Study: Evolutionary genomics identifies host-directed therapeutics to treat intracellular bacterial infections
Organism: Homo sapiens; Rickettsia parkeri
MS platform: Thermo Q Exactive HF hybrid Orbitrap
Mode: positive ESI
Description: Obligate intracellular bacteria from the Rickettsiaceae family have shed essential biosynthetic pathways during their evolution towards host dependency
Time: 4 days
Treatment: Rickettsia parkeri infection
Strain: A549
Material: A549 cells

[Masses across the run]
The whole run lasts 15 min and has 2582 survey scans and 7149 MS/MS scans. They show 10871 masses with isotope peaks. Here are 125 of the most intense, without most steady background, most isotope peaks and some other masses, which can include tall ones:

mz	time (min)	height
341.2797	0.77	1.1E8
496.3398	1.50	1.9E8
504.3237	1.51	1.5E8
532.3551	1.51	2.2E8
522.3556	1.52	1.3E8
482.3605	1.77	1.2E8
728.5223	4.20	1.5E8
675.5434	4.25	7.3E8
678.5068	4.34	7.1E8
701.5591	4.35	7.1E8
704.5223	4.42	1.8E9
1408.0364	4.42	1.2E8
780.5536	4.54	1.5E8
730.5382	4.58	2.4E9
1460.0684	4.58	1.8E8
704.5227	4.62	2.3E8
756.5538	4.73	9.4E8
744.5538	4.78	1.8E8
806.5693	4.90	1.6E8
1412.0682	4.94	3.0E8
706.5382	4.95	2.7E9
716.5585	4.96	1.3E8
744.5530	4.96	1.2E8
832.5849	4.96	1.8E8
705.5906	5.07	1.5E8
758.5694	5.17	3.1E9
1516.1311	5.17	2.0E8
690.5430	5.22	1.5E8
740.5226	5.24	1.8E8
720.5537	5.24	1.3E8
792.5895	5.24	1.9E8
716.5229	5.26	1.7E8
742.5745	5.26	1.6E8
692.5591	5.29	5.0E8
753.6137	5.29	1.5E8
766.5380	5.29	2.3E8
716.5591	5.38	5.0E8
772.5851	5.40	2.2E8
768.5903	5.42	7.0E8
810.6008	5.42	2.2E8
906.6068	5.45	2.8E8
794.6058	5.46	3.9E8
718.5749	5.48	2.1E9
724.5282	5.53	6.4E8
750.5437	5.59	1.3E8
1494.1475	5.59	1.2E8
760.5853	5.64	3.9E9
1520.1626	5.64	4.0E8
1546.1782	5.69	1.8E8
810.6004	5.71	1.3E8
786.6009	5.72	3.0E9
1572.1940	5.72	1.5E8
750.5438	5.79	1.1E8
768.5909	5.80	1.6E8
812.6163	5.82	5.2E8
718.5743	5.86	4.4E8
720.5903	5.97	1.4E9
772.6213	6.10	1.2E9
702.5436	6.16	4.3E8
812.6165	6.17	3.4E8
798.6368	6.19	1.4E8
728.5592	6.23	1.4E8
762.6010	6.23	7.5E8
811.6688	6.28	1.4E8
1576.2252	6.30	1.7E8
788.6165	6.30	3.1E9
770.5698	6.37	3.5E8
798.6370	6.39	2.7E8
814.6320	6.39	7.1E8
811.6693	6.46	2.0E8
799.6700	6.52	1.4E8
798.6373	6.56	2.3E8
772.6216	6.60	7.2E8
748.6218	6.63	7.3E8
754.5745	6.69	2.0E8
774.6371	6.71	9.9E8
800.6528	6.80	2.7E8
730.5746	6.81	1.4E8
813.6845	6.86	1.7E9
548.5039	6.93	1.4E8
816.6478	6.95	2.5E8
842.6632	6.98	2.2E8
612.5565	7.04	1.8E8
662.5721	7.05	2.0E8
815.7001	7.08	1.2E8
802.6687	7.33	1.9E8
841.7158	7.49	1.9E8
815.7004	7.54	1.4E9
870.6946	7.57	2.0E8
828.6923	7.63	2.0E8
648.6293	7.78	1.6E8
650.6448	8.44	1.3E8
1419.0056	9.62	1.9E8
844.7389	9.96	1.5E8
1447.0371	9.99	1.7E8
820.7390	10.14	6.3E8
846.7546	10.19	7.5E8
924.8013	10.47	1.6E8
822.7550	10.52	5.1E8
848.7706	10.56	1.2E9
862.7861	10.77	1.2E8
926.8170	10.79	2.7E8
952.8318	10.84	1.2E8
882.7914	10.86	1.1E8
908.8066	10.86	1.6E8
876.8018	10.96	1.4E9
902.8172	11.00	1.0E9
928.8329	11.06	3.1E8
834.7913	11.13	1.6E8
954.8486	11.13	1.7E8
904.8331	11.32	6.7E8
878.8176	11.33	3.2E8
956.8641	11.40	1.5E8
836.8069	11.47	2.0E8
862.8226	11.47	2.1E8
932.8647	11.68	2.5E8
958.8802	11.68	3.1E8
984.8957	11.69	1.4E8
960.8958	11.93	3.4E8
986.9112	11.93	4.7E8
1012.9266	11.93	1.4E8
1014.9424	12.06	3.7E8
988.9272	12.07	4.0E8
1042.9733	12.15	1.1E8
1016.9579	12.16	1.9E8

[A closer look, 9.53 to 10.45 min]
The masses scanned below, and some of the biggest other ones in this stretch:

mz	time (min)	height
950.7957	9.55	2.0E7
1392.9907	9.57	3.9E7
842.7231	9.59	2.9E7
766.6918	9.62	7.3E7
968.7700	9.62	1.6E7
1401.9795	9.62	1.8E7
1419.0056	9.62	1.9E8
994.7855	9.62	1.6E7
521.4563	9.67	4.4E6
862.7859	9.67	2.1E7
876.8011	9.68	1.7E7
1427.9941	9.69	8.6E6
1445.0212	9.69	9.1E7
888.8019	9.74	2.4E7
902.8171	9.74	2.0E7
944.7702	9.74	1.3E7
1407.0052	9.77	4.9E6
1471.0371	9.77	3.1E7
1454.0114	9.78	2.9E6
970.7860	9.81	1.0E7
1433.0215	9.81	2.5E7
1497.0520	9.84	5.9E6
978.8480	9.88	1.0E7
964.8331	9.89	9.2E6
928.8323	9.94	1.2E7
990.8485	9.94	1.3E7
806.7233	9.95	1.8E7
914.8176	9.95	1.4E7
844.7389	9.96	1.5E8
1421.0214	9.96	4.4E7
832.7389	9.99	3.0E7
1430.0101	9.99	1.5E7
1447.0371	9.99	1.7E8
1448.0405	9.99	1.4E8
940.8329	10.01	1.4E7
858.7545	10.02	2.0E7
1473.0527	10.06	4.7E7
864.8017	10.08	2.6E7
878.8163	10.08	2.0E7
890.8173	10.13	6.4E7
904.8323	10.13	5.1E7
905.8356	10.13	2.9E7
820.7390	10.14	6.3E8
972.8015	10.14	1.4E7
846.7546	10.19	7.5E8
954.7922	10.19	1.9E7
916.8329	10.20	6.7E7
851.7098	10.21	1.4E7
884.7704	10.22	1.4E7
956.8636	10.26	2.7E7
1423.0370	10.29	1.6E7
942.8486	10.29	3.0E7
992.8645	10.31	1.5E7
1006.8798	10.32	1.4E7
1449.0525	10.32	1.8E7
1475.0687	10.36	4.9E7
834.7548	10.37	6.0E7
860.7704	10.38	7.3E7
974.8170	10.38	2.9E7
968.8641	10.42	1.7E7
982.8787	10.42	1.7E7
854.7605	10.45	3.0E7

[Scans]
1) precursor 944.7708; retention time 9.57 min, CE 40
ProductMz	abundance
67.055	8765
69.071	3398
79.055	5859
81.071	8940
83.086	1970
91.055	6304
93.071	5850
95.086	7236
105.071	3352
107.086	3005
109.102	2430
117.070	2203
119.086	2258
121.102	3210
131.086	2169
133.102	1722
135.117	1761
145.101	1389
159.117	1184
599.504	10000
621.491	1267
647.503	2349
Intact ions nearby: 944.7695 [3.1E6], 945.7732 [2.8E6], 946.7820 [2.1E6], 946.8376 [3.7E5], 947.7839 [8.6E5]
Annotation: Peaks explained: 81.071 C6H9+, 67.055 C5H7+. Composition C61H102NO6+; not identified further. (p = 1.00) Class: Glycerolipids.

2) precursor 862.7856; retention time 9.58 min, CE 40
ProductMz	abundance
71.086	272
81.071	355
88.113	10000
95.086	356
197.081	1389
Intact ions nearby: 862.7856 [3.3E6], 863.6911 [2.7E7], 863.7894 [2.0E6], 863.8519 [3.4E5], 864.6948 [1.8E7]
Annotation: Best ion formula, uncertain: C54H104NO6+. (p = 0.83)

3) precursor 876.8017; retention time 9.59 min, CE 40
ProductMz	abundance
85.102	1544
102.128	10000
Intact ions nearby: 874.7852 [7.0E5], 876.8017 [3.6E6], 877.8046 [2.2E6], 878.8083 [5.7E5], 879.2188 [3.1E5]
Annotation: Best ion formula, uncertain: C55H106NO6+. (p = 0.85)

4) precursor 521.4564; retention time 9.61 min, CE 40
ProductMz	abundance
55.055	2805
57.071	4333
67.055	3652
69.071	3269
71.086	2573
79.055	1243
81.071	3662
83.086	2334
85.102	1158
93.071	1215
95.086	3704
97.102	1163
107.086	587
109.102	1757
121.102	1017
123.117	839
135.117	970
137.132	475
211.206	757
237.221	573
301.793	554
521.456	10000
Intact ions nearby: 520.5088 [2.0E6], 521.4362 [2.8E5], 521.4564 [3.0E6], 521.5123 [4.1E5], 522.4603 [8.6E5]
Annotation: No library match. Formula: undetermined. Fragments with one fitting formula: 95.086 C7H11+, 81.071 C6H9+, 71.086 C5H11+, 69.071 C5H9+, 67.055 C5H7+.

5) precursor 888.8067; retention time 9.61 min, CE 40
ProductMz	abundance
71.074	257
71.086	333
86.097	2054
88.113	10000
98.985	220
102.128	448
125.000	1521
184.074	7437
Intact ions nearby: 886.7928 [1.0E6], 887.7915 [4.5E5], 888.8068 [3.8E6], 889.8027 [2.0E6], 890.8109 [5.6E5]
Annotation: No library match. Formula: undetermined. Fragments with one fitting formula: 88.113 C5H14N+, 86.097 C5H12N+.

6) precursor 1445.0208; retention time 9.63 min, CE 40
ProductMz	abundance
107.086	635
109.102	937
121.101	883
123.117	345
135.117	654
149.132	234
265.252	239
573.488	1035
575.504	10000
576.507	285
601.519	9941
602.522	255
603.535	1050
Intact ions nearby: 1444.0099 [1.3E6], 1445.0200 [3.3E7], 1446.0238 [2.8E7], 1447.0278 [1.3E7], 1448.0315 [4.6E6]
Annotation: Composition C79H148NO17P2+; not identified further. Some main peaks are unassigned, so the spectrum may be mixed.

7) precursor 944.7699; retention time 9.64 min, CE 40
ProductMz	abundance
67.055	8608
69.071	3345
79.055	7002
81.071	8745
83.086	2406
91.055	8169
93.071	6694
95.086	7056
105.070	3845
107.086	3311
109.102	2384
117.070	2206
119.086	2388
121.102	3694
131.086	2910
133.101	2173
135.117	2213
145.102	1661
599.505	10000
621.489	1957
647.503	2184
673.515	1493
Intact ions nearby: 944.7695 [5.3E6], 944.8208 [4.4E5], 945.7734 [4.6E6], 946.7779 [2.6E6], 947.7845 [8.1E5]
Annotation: Assigned ions: 95.086 C7H11+, 91.055 C7H7+, 81.071 C6H9+, 67.055 C5H7+. Composition C61H102NO6+; not identified further. (p = 1.00)

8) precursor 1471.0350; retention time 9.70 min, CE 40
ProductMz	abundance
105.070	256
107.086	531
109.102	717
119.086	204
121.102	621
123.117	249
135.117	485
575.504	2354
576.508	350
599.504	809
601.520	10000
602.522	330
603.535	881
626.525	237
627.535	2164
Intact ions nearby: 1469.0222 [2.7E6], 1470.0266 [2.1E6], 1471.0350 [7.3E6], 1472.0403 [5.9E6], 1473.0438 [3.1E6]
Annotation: Fragments: 121.102 C9H13+, 109.102 C8H13+, 107.086 C8H11+. Composition C81H150NO17P2+; not identified further. Some main peaks are unassigned, so the spectrum may be mixed.

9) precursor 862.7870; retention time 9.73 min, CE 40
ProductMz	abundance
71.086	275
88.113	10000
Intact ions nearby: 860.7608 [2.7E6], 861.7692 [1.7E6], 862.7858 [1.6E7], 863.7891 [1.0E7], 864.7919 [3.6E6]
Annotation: Best ion formula, uncertain: C54H104NO6+. (p = 0.83)

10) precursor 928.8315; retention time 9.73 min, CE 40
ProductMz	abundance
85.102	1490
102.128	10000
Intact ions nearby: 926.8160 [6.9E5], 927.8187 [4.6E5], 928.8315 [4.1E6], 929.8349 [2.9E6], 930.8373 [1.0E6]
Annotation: Best ion formula, uncertain: C59H110NO6+. (p = 0.60)

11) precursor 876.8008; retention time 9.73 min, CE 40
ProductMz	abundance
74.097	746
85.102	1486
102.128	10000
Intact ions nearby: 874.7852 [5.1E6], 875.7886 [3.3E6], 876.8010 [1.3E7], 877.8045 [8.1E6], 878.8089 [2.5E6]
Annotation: Best ion formula, uncertain: C55H106NO6+. (p = 0.85)

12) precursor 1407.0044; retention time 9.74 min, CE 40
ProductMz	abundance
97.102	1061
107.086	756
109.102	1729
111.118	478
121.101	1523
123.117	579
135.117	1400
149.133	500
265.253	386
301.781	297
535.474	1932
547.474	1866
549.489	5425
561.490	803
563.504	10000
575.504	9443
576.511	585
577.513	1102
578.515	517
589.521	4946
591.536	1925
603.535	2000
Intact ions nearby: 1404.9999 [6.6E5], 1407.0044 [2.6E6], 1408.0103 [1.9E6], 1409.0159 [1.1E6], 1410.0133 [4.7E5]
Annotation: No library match. Formula: undetermined. Fragments with one fitting formula: 123.117 C9H15+, 121.101 C9H13+, 109.102 C8H13+, 107.086 C8H11+, 97.102 C7H13+.

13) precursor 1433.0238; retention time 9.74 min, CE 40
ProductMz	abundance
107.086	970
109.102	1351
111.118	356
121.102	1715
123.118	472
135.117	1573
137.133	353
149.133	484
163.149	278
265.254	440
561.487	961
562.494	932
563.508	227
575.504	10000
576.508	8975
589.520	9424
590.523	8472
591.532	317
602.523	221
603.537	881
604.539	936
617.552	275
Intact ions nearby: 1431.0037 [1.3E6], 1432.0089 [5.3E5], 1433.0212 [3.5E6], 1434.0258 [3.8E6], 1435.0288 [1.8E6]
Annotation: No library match. Formula: undetermined. Fragments with one fitting formula: 121.102 C9H13+, 109.102 C8H13+, 107.086 C8H11+.

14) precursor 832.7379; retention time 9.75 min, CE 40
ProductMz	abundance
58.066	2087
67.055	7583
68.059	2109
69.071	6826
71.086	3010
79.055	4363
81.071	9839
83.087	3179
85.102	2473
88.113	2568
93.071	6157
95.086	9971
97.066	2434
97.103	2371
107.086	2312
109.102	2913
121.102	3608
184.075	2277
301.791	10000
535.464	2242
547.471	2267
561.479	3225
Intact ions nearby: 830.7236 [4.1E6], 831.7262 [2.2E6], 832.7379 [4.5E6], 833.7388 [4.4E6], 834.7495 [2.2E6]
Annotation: Best ion formula, uncertain: C52H98NO6+. (p = 0.62)

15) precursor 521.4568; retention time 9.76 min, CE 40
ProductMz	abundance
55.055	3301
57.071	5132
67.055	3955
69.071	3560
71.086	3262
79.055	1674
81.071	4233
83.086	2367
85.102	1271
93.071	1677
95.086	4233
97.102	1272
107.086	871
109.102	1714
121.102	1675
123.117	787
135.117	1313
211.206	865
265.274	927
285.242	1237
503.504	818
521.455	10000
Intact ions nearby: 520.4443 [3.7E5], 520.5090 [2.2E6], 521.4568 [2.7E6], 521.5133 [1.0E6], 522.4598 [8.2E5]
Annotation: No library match. Formula: undetermined. Fragments with one fitting formula: 95.086 C7H11+, 81.071 C6H9+, 71.086 C5H11+, 69.071 C5H9+, 67.055 C5H7+.

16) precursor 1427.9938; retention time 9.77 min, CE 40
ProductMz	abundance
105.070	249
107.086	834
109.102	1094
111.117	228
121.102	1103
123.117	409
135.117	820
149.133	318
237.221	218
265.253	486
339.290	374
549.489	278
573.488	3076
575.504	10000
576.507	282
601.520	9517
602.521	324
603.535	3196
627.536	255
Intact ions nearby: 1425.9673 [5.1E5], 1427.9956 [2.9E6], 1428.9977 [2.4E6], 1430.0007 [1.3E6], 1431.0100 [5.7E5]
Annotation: Peaks explained: 121.102 C9H13+, 109.102 C8H13+. Composition C79H145O17P2+; not identified further. Some main peaks are unassigned, so the spectrum may be mixed.

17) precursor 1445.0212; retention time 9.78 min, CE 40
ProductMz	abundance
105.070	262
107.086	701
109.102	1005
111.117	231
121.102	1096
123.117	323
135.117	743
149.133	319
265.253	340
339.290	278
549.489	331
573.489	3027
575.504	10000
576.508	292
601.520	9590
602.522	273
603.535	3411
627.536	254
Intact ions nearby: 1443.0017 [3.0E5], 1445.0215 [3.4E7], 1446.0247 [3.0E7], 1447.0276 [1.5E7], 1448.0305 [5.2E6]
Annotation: Assigned ions: 135.117 C10H15+, 121.102 C9H13+, 109.102 C8H13+, 107.086 C8H11+. Composition C79H148NO17P2+; not identified further. Some main peaks are unassigned, so the spectrum may be mixed.

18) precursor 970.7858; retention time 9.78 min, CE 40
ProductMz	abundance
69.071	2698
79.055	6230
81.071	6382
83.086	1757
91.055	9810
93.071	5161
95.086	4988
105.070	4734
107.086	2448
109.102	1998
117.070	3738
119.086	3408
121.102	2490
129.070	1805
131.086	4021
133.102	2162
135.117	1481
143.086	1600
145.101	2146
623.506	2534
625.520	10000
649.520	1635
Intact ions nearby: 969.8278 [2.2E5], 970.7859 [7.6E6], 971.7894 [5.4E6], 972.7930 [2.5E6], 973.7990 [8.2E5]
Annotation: Peaks explained: 93.071 C7H9+, 91.055 C7H7+, 81.071 C6H9+, 79.055 C6H7+. Composition C63H104NO6+; not identified further. (p = 1.00) Class: Glycerolipids.

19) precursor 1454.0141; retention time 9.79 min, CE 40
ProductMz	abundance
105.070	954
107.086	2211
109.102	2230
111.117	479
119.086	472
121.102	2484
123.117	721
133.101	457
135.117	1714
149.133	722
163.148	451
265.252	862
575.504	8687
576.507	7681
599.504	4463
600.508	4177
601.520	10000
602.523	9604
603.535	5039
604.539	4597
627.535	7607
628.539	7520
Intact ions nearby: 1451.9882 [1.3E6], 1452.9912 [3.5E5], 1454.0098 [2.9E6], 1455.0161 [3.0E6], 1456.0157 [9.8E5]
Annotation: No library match. Formula: undetermined. Fragments with one fitting formula: 123.117 C9H15+, 121.102 C9H13+, 109.102 C8H13+, 107.086 C8H11+, 105.070 C8H9+.

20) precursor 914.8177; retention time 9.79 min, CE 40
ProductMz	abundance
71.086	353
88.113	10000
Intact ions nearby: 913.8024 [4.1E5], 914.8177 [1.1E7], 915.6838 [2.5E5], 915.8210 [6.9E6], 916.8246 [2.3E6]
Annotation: Best ion formula, uncertain: C58H108NO6+. (p = 0.88)

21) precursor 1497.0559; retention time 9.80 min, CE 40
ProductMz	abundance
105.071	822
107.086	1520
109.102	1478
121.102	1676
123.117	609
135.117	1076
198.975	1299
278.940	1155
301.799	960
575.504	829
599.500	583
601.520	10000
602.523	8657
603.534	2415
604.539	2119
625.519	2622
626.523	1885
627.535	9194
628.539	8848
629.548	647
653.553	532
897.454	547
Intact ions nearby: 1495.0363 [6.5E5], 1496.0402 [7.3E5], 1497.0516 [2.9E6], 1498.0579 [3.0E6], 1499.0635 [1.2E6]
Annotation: Fragment formulas: 121.102 C9H13+, 109.102 C8H13+, 107.086 C8H11+. Best ion formula, uncertain: C83H152NO17P2+. Some main peaks are unassigned, so the spectrum may be mixed.

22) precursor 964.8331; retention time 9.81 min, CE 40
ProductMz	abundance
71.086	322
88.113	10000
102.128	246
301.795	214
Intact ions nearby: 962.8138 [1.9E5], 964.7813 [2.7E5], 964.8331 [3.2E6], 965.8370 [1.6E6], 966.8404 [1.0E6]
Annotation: Best ion formula, uncertain: C62H110NO6+. (p = 0.72)

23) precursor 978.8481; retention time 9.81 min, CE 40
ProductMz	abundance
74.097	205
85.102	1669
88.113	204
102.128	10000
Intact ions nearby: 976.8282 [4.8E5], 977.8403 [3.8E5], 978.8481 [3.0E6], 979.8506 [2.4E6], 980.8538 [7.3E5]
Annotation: Best ion formula, uncertain: C63H112NO6+. (p = 0.84)

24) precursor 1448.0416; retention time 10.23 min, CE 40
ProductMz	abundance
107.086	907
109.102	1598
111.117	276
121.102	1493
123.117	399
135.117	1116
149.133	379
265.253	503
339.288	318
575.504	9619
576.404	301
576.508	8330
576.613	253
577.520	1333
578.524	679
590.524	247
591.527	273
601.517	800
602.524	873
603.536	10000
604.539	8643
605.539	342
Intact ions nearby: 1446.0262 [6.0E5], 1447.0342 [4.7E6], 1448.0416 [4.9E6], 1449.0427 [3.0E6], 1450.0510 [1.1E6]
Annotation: Composition C79H150NO17P2+; not identified further. The selected precursor is its M+1 isotope peak.

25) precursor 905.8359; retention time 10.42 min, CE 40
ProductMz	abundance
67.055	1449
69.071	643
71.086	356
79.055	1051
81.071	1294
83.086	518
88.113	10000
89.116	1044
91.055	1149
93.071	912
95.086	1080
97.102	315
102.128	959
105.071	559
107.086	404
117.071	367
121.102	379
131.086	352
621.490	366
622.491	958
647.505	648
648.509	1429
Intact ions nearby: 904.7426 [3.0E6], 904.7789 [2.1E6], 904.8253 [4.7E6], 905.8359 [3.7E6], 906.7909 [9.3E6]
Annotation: Best ion formula, uncertain: C57H110NO6+. The selected precursor is its M+1 isotope peak. (p = 0.90)

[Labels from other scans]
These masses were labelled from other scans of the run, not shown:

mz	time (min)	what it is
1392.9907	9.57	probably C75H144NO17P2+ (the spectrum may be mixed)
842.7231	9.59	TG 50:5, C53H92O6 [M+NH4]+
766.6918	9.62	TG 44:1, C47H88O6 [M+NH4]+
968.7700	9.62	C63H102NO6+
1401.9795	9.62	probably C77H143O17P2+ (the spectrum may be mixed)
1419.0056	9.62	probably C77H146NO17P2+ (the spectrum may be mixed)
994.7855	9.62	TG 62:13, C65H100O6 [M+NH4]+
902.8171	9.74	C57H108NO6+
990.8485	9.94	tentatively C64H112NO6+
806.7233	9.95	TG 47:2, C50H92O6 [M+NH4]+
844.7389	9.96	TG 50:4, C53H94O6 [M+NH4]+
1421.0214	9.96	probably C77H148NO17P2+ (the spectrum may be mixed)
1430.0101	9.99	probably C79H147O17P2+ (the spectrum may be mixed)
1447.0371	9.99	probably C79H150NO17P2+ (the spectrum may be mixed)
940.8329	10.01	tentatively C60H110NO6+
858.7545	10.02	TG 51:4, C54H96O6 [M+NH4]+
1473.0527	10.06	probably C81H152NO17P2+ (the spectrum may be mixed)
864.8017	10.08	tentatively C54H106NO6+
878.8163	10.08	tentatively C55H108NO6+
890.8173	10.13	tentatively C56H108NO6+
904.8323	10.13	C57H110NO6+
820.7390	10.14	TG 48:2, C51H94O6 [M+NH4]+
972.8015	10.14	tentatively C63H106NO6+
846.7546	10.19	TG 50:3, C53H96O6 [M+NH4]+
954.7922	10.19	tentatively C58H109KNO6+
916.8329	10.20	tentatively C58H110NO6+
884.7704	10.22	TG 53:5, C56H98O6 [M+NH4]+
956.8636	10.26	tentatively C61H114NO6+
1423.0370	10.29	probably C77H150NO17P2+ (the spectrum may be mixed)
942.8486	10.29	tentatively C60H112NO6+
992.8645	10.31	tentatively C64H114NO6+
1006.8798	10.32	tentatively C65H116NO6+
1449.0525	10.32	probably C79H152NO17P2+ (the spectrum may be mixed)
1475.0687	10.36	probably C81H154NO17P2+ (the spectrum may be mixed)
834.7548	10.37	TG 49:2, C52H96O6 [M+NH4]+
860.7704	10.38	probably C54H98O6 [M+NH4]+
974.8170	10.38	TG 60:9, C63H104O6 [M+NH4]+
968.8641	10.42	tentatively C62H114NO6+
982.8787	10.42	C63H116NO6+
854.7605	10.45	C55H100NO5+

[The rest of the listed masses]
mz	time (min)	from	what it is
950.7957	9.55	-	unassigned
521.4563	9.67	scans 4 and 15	unassigned
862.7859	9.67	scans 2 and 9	tentatively C54H104NO6+
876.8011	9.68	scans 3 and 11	tentatively C55H106NO6+
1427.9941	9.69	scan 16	probably C79H145O17P2+ (the spectrum may be mixed)
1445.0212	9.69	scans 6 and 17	probably C79H148NO17P2+ (the spectrum may be mixed)
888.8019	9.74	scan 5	unassigned
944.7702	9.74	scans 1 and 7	C61H102NO6+
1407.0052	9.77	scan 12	unassigned
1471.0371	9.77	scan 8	probably C81H150NO17P2+ (the spectrum may be mixed)
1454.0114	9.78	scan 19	unassigned
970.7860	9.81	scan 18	C63H104NO6+
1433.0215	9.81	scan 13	unassigned
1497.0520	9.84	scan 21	tentatively C83H152NO17P2+ (the spectrum may be mixed)
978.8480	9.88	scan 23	tentatively C63H112NO6+
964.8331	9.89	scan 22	tentatively C62H110NO6+
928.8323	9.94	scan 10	tentatively C59H110NO6+
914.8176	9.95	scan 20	tentatively C58H108NO6+
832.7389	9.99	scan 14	tentatively C52H98NO6+
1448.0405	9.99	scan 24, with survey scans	probably an isotope peak of 1447.0371
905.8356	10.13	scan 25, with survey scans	probably an isotope peak of 904.8323
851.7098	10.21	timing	probably [M+Na]+ of the molecule that gives 846.7546 (TG 50:3)

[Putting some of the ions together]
- At 10.19 min, 2 masses probably come from one molecule, TG 50:3 (C53H96O6): 846.7546 [M+NH4]+ and 851.7098 [M+Na]+.